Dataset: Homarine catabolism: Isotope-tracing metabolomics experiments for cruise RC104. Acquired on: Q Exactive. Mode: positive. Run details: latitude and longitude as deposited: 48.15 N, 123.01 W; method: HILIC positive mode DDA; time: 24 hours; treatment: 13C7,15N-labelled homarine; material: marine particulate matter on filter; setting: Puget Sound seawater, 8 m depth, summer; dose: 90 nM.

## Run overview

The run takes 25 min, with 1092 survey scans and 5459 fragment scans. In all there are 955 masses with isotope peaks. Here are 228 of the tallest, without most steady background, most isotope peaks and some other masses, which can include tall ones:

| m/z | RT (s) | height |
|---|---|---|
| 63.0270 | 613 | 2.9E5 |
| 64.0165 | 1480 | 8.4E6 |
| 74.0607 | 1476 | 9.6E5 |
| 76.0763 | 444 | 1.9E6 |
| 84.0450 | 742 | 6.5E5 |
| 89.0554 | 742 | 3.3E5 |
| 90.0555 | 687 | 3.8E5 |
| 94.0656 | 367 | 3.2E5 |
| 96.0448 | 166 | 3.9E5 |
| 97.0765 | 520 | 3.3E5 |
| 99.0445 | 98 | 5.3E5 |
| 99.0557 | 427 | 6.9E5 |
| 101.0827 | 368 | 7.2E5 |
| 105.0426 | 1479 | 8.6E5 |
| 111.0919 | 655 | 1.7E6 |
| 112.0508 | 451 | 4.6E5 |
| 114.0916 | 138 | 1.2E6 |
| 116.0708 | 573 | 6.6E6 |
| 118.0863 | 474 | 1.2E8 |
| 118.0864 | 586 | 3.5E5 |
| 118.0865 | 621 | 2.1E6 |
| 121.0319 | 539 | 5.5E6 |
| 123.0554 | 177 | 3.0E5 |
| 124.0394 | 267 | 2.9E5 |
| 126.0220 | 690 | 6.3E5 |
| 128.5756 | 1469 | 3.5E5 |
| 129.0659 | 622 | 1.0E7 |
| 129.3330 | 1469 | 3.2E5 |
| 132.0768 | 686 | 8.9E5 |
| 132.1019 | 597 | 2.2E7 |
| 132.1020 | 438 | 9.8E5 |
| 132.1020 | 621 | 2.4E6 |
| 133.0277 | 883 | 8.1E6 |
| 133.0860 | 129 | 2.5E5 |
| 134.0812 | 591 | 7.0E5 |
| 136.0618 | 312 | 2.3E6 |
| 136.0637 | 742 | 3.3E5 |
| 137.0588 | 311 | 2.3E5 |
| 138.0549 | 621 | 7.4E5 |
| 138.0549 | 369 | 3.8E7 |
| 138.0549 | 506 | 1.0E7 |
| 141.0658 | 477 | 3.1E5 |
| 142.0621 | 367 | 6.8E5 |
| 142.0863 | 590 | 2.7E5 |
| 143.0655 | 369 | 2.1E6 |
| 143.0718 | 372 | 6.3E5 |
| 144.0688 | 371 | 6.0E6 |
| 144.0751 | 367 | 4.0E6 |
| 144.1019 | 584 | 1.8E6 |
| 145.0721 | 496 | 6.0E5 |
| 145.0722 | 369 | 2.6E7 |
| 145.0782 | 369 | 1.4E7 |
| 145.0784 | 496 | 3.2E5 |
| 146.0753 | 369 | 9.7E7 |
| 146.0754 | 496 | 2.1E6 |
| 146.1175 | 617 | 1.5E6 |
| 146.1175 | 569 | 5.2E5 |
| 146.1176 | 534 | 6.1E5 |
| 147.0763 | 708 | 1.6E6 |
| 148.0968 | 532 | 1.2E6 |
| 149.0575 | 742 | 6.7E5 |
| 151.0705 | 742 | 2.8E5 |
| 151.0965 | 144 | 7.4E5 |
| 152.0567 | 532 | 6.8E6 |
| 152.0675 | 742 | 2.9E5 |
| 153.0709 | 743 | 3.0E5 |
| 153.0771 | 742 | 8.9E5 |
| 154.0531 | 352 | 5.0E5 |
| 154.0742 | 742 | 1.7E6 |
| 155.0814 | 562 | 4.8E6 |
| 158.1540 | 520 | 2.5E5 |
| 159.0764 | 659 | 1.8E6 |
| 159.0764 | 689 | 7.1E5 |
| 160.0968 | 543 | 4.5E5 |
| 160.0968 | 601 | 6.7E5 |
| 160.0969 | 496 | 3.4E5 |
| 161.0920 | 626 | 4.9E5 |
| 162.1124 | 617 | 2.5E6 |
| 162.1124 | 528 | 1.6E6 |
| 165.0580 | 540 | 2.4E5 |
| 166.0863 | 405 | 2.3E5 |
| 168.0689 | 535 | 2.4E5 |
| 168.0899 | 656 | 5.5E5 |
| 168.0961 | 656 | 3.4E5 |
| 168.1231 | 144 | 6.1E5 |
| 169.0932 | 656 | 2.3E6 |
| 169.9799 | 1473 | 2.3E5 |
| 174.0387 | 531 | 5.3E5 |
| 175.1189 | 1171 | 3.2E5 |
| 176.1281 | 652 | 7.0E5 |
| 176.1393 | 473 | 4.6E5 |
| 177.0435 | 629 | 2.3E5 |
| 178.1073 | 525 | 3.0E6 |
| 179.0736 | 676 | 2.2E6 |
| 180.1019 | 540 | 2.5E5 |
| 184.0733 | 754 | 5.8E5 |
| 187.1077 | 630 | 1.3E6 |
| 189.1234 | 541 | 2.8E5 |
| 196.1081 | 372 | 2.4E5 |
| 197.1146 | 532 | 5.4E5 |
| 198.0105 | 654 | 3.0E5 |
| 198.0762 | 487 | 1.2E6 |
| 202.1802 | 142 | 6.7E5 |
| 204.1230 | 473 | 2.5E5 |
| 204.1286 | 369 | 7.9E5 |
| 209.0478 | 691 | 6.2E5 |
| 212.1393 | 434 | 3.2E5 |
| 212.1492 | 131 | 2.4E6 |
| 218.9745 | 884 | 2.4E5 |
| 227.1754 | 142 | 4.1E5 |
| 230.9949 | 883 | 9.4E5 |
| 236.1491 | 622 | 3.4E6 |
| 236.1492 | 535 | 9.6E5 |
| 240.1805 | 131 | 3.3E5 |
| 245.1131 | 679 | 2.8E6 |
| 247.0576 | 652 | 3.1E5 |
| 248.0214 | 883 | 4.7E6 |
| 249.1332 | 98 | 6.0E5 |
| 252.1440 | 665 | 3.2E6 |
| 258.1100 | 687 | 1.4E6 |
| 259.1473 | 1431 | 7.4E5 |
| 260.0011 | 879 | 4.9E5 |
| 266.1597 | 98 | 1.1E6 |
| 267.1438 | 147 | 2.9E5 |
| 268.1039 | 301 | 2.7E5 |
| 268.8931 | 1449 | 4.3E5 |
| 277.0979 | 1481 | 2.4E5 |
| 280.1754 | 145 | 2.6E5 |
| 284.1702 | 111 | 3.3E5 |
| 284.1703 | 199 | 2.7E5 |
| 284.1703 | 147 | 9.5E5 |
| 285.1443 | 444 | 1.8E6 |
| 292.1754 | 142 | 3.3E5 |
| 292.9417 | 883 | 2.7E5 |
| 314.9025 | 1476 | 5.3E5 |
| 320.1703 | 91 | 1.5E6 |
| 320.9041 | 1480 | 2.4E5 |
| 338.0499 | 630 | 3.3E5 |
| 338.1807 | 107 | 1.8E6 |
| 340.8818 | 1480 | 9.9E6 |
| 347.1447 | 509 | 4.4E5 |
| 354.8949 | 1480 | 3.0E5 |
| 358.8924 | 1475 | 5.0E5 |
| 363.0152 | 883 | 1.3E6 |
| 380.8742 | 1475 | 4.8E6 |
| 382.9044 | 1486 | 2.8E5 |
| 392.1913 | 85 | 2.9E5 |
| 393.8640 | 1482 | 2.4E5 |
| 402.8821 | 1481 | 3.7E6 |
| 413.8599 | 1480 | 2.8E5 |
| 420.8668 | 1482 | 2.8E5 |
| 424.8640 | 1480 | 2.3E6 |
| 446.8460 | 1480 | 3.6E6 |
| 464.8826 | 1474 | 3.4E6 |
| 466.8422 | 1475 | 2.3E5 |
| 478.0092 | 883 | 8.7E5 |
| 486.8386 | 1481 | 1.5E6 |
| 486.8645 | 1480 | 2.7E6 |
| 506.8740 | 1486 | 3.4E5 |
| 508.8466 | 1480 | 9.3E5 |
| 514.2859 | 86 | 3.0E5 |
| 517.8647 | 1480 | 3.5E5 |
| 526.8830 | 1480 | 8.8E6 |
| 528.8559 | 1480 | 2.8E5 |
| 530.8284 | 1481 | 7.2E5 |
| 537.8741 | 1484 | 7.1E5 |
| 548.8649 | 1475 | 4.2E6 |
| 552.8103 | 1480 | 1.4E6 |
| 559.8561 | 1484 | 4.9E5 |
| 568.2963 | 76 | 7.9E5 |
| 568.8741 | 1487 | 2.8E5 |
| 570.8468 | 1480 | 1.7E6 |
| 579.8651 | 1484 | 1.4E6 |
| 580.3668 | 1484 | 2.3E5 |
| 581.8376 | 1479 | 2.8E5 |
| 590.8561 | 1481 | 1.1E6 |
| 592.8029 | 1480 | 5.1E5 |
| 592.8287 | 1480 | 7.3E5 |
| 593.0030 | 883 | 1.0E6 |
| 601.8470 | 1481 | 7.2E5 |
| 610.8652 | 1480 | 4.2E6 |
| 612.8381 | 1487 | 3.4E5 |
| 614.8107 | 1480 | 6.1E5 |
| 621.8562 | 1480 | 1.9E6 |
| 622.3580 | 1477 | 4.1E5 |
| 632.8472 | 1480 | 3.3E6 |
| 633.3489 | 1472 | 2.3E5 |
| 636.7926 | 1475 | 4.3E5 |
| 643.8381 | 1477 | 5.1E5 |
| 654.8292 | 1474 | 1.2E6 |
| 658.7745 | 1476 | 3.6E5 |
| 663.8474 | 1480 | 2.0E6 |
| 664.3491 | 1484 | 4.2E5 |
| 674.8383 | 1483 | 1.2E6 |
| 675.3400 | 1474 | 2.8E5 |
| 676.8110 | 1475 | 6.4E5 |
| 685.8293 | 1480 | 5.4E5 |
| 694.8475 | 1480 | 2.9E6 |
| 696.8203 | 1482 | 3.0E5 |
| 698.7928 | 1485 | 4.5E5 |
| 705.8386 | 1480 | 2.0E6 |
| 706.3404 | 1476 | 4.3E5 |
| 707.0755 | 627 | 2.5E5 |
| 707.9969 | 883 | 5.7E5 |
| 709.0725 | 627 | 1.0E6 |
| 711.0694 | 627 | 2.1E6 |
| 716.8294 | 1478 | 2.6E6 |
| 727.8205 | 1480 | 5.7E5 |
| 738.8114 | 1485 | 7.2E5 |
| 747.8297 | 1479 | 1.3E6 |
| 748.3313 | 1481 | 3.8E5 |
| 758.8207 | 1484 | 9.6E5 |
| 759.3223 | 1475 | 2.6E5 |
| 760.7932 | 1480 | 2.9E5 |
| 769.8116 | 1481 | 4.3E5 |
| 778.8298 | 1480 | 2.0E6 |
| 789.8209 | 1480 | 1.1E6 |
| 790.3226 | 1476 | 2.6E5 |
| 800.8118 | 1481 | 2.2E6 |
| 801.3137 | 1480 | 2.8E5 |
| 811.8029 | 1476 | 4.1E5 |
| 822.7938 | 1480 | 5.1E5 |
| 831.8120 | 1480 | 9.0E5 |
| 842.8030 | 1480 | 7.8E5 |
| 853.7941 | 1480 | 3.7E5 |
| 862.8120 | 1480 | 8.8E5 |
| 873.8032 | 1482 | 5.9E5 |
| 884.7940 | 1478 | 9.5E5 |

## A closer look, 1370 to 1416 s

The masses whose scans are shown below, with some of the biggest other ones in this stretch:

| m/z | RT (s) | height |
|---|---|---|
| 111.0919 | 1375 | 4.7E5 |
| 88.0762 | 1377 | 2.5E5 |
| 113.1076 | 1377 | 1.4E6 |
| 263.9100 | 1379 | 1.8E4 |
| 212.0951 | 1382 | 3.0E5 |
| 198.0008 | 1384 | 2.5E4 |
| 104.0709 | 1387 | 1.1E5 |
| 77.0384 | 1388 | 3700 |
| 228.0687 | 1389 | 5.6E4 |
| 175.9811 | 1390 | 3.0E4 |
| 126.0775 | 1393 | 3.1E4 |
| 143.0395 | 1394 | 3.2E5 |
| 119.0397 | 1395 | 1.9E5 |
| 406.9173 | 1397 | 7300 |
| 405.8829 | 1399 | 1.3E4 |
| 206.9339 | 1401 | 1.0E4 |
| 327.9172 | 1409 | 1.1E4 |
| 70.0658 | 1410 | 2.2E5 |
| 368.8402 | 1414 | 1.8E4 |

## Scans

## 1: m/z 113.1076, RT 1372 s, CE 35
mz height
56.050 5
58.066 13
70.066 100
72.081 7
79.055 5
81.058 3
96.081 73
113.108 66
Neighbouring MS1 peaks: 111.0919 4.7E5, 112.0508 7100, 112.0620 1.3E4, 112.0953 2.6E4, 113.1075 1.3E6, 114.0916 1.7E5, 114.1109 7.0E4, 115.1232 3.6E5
C6H13N2+; most likely C6H12N2 as [M+H]+. No structure assigned. Confidence 0.96.
Assigned peaks:
56.050 C3H6N+
58.066 C3H8N+
70.066 C4H8N+
72.081 C4H10N+
96.081 C6H10N+
113.108 C6H13N2+ precursor

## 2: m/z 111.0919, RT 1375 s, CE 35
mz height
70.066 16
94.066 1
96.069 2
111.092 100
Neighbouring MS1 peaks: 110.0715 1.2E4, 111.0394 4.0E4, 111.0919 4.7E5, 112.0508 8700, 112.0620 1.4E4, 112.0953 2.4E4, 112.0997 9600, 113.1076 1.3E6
The ion is C6H11N2+. Confidence 0.99.
Assigned peaks:
70.066 C4H8N+
111.092 C6H11N2+ precursor

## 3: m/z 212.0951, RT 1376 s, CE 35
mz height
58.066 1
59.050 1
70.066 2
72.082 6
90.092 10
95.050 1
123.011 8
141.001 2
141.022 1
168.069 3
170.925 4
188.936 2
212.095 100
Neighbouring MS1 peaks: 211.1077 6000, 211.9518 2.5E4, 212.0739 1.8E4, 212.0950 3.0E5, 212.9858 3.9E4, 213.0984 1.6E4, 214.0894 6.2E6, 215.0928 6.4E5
The ion is C7H18NO4S+. Confidence 1.00.
Assigned peaks:
58.066 C3H8N+
59.050 C3H7O+
70.066 C4H8N+
72.082 C4H10N+
90.092 C4H12NO+
95.050 C6H7O+
123.011 C3H7O3S+
141.022 C3H9O4S+
168.069 C5H14NO3S+
212.095 C7H18NO4S+ precursor

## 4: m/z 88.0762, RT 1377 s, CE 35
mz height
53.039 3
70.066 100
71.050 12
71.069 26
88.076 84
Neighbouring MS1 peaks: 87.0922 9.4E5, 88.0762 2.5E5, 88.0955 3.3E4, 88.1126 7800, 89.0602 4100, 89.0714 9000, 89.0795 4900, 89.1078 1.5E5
C4H10NO+; most likely C4H9NO as [M+H]+. No structure assigned. Confidence 0.84.
Candidates for C4H9NO [M+H]+, with the chance of each:
3-aminobut-3-en-2-ol, C=C(N)C(C)O, p=0.08
2-(methylideneamino)propan-1-ol, C=NC(C)CO, p=0.03
other, p=0.89
Assigned peaks:
70.066 C4H8N+
71.050 C4H7O+
88.076 C4H10NO+ precursor

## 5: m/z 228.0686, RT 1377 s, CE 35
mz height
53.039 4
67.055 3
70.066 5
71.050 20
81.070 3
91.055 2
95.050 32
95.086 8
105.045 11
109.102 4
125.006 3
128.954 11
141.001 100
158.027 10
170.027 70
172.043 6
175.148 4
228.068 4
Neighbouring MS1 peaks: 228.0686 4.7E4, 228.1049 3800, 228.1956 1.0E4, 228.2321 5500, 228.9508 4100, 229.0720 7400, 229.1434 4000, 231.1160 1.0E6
C10H14NO3S+; most likely C10H13NO3S as [M+H]+. No structure assigned. Confidence 0.97.
Candidates for C10H13NO3S [M+H]+, with the chance of each:
N-(3-oxobutyl)benzenesulfonamide, CC(=O)CCNS(=O)(=O)c1ccccc1, p=0.17
other, p=0.83
Assigned peaks:
70.066 C4H8N+
71.050 C4H7O+
95.050 C6H7O+
95.086 C7H11+
141.001 C6H5O2S+
158.027 C6H8NO2S+
170.027 C7H8NO2S+
172.043 C7H10NO2S+
228.068 C10H14NO3S+ precursor

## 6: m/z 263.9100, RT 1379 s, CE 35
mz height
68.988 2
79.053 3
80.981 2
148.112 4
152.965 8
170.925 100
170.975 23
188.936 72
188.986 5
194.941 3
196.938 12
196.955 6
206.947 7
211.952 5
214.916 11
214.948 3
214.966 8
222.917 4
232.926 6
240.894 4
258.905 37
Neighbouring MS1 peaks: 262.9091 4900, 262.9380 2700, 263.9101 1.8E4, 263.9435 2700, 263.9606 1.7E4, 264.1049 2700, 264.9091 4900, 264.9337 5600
Reads as inorganic or metal-containing ion. Confidence 0.80. The spectrum may be mixed.

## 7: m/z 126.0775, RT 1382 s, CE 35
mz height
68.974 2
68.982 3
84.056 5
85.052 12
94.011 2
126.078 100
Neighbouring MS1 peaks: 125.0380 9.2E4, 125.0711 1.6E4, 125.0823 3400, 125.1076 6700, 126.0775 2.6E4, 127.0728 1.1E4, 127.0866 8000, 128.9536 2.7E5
The ion is C4H8N5+. Confidence 1.00.
Assigned peaks:
84.056 C3H6N3+
126.078 C4H8N5+ precursor

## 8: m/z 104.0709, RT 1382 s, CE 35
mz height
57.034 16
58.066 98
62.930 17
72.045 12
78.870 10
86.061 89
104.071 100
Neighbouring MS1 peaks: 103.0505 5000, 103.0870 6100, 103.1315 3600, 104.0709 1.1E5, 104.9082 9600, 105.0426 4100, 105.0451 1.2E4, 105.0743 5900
C4H10NO2+; most likely C4H9NO2 as [M+H]+. No structure assigned. Confidence 0.97.
Candidates for C4H9NO2 [M+H]+, with the chance of each:
3-aminoisobutanoic acid, CC(CN)C(=O)O, p=0.46
other, p=0.54
Assigned peaks:
57.034 C3H5O+
58.066 C3H8N+
72.045 C3H6NO+
86.061 C4H8NO+
104.071 C4H10NO2+ precursor

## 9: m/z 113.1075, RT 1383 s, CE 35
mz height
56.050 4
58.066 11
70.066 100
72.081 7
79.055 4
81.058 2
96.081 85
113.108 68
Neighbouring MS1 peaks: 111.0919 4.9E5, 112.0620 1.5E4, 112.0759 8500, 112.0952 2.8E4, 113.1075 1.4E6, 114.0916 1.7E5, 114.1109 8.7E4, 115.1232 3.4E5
C6H13N2+; most likely C6H12N2 as [M+H]+. No structure assigned. Confidence 0.96.
Assigned peaks:
56.050 C3H6N+
58.066 C3H8N+
70.066 C4H8N+
72.081 C4H10N+
96.081 C6H10N+
113.108 C6H13N2+ precursor

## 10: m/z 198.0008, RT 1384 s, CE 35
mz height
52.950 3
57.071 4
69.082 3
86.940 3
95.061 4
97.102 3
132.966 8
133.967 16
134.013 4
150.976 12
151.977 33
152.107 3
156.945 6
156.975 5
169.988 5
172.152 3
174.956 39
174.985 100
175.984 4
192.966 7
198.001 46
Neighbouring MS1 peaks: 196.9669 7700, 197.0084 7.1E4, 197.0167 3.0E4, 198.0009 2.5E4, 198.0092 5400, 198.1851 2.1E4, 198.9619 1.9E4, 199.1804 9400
Reads as inorganic or metal-containing ion. Confidence 0.65. The spectrum may be mixed.

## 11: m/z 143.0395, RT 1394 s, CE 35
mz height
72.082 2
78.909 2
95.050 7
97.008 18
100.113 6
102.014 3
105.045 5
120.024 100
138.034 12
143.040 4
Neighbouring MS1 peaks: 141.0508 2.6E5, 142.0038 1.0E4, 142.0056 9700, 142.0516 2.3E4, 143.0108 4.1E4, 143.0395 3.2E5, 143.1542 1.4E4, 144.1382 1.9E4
Low-mass fragments fit 95.050 C6H7O+. No confident formula. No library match.

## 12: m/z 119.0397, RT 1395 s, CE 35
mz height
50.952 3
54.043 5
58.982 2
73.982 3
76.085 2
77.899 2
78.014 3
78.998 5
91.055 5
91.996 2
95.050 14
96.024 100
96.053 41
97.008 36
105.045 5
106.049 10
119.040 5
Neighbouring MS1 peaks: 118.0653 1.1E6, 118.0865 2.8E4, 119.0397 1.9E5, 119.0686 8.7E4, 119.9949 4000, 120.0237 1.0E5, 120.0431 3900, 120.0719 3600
Reads as aluminium adduct ion (AlC2H8N2O2+). Confidence 0.55.

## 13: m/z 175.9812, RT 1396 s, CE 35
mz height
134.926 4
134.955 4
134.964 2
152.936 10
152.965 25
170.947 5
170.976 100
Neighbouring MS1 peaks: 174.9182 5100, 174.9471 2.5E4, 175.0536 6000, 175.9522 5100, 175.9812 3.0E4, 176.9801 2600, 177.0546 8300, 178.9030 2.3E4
Reads as inorganic or metal-containing ion. Confidence 0.80.

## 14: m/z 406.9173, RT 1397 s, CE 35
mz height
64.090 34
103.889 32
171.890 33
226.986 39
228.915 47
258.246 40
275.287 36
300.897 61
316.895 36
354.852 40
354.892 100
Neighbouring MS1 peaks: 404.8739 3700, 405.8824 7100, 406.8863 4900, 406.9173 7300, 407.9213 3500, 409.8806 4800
Reads as inorganic or metal-containing ion. Confidence 0.65.

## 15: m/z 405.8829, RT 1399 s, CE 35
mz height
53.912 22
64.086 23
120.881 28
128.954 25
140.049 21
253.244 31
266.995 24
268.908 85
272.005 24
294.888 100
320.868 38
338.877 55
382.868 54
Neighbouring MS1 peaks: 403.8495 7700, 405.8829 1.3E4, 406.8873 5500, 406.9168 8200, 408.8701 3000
Reads as inorganic or metal-containing ion. Confidence 0.65.

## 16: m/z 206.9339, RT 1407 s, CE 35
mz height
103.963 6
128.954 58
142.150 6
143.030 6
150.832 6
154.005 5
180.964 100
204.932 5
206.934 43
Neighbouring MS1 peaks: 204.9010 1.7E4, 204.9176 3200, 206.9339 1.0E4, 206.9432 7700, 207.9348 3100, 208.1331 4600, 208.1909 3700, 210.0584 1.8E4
Reads as inorganic or metal-containing ion. Confidence 0.65.

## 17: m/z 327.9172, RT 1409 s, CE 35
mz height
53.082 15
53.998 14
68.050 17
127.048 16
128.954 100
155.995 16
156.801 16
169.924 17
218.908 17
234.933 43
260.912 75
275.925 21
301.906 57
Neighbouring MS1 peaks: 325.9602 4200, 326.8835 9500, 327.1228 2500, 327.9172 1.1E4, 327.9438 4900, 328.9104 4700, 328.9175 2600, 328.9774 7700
Reads as inorganic or metal-containing ion. Confidence 0.65.

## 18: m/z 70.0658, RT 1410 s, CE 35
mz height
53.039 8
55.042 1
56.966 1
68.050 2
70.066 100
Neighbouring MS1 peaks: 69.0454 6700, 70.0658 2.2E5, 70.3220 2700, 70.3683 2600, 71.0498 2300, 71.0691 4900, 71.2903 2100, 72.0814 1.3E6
Best ion formula, uncertain: C4H8N+. Confidence 0.63.
Assigned peaks:
53.039 C4H5+
70.066 C4H8N+ precursor

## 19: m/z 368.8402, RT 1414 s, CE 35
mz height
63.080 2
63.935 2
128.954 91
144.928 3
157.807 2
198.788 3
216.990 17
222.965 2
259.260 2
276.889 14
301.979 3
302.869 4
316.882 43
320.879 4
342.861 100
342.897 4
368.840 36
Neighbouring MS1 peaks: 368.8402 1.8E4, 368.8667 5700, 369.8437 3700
Reads as inorganic or metal-containing ion. Confidence 0.80.

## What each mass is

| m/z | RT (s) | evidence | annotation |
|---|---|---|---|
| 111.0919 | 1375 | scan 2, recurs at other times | C6H11N2+ (perhaps background, or a peak's tail) |
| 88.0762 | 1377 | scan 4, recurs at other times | probably C4H9NO [M+H]+ (perhaps background, or a peak's tail) |
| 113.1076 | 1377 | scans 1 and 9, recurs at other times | probably C6H12N2 [M+H]+ (perhaps background, or a peak's tail) |
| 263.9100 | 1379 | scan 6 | probably an inorganic or metal-containing ion |
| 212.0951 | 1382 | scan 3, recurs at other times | C7H18NO4S+ (perhaps background, or a peak's tail) |
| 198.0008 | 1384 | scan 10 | probably an inorganic or metal-containing ion |
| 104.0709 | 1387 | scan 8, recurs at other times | probably C4H9NO2 [M+H]+ (perhaps background, or a peak's tail) |
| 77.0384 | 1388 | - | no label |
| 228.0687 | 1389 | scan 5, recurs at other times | probably C10H13NO3S [M+H]+ (perhaps background, or a peak's tail) |
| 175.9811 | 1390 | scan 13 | probably an inorganic or metal-containing ion |
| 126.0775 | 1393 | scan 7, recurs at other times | C4H8N5+ (perhaps background, or a peak's tail) |
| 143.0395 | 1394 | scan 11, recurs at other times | no label (perhaps background, or a peak's tail) |
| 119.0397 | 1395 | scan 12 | probably an aluminium adduct ion |
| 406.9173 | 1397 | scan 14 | probably an inorganic or metal-containing ion |
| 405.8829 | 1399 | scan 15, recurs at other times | probably an inorganic or metal-containing ion (perhaps background, or a peak's tail) |
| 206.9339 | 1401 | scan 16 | probably an inorganic or metal-containing ion |
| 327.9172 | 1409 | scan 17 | probably an inorganic or metal-containing ion |
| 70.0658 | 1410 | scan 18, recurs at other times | tentatively C4H8N+ (perhaps background, or a peak's tail) |
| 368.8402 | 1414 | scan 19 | probably an inorganic or metal-containing ion |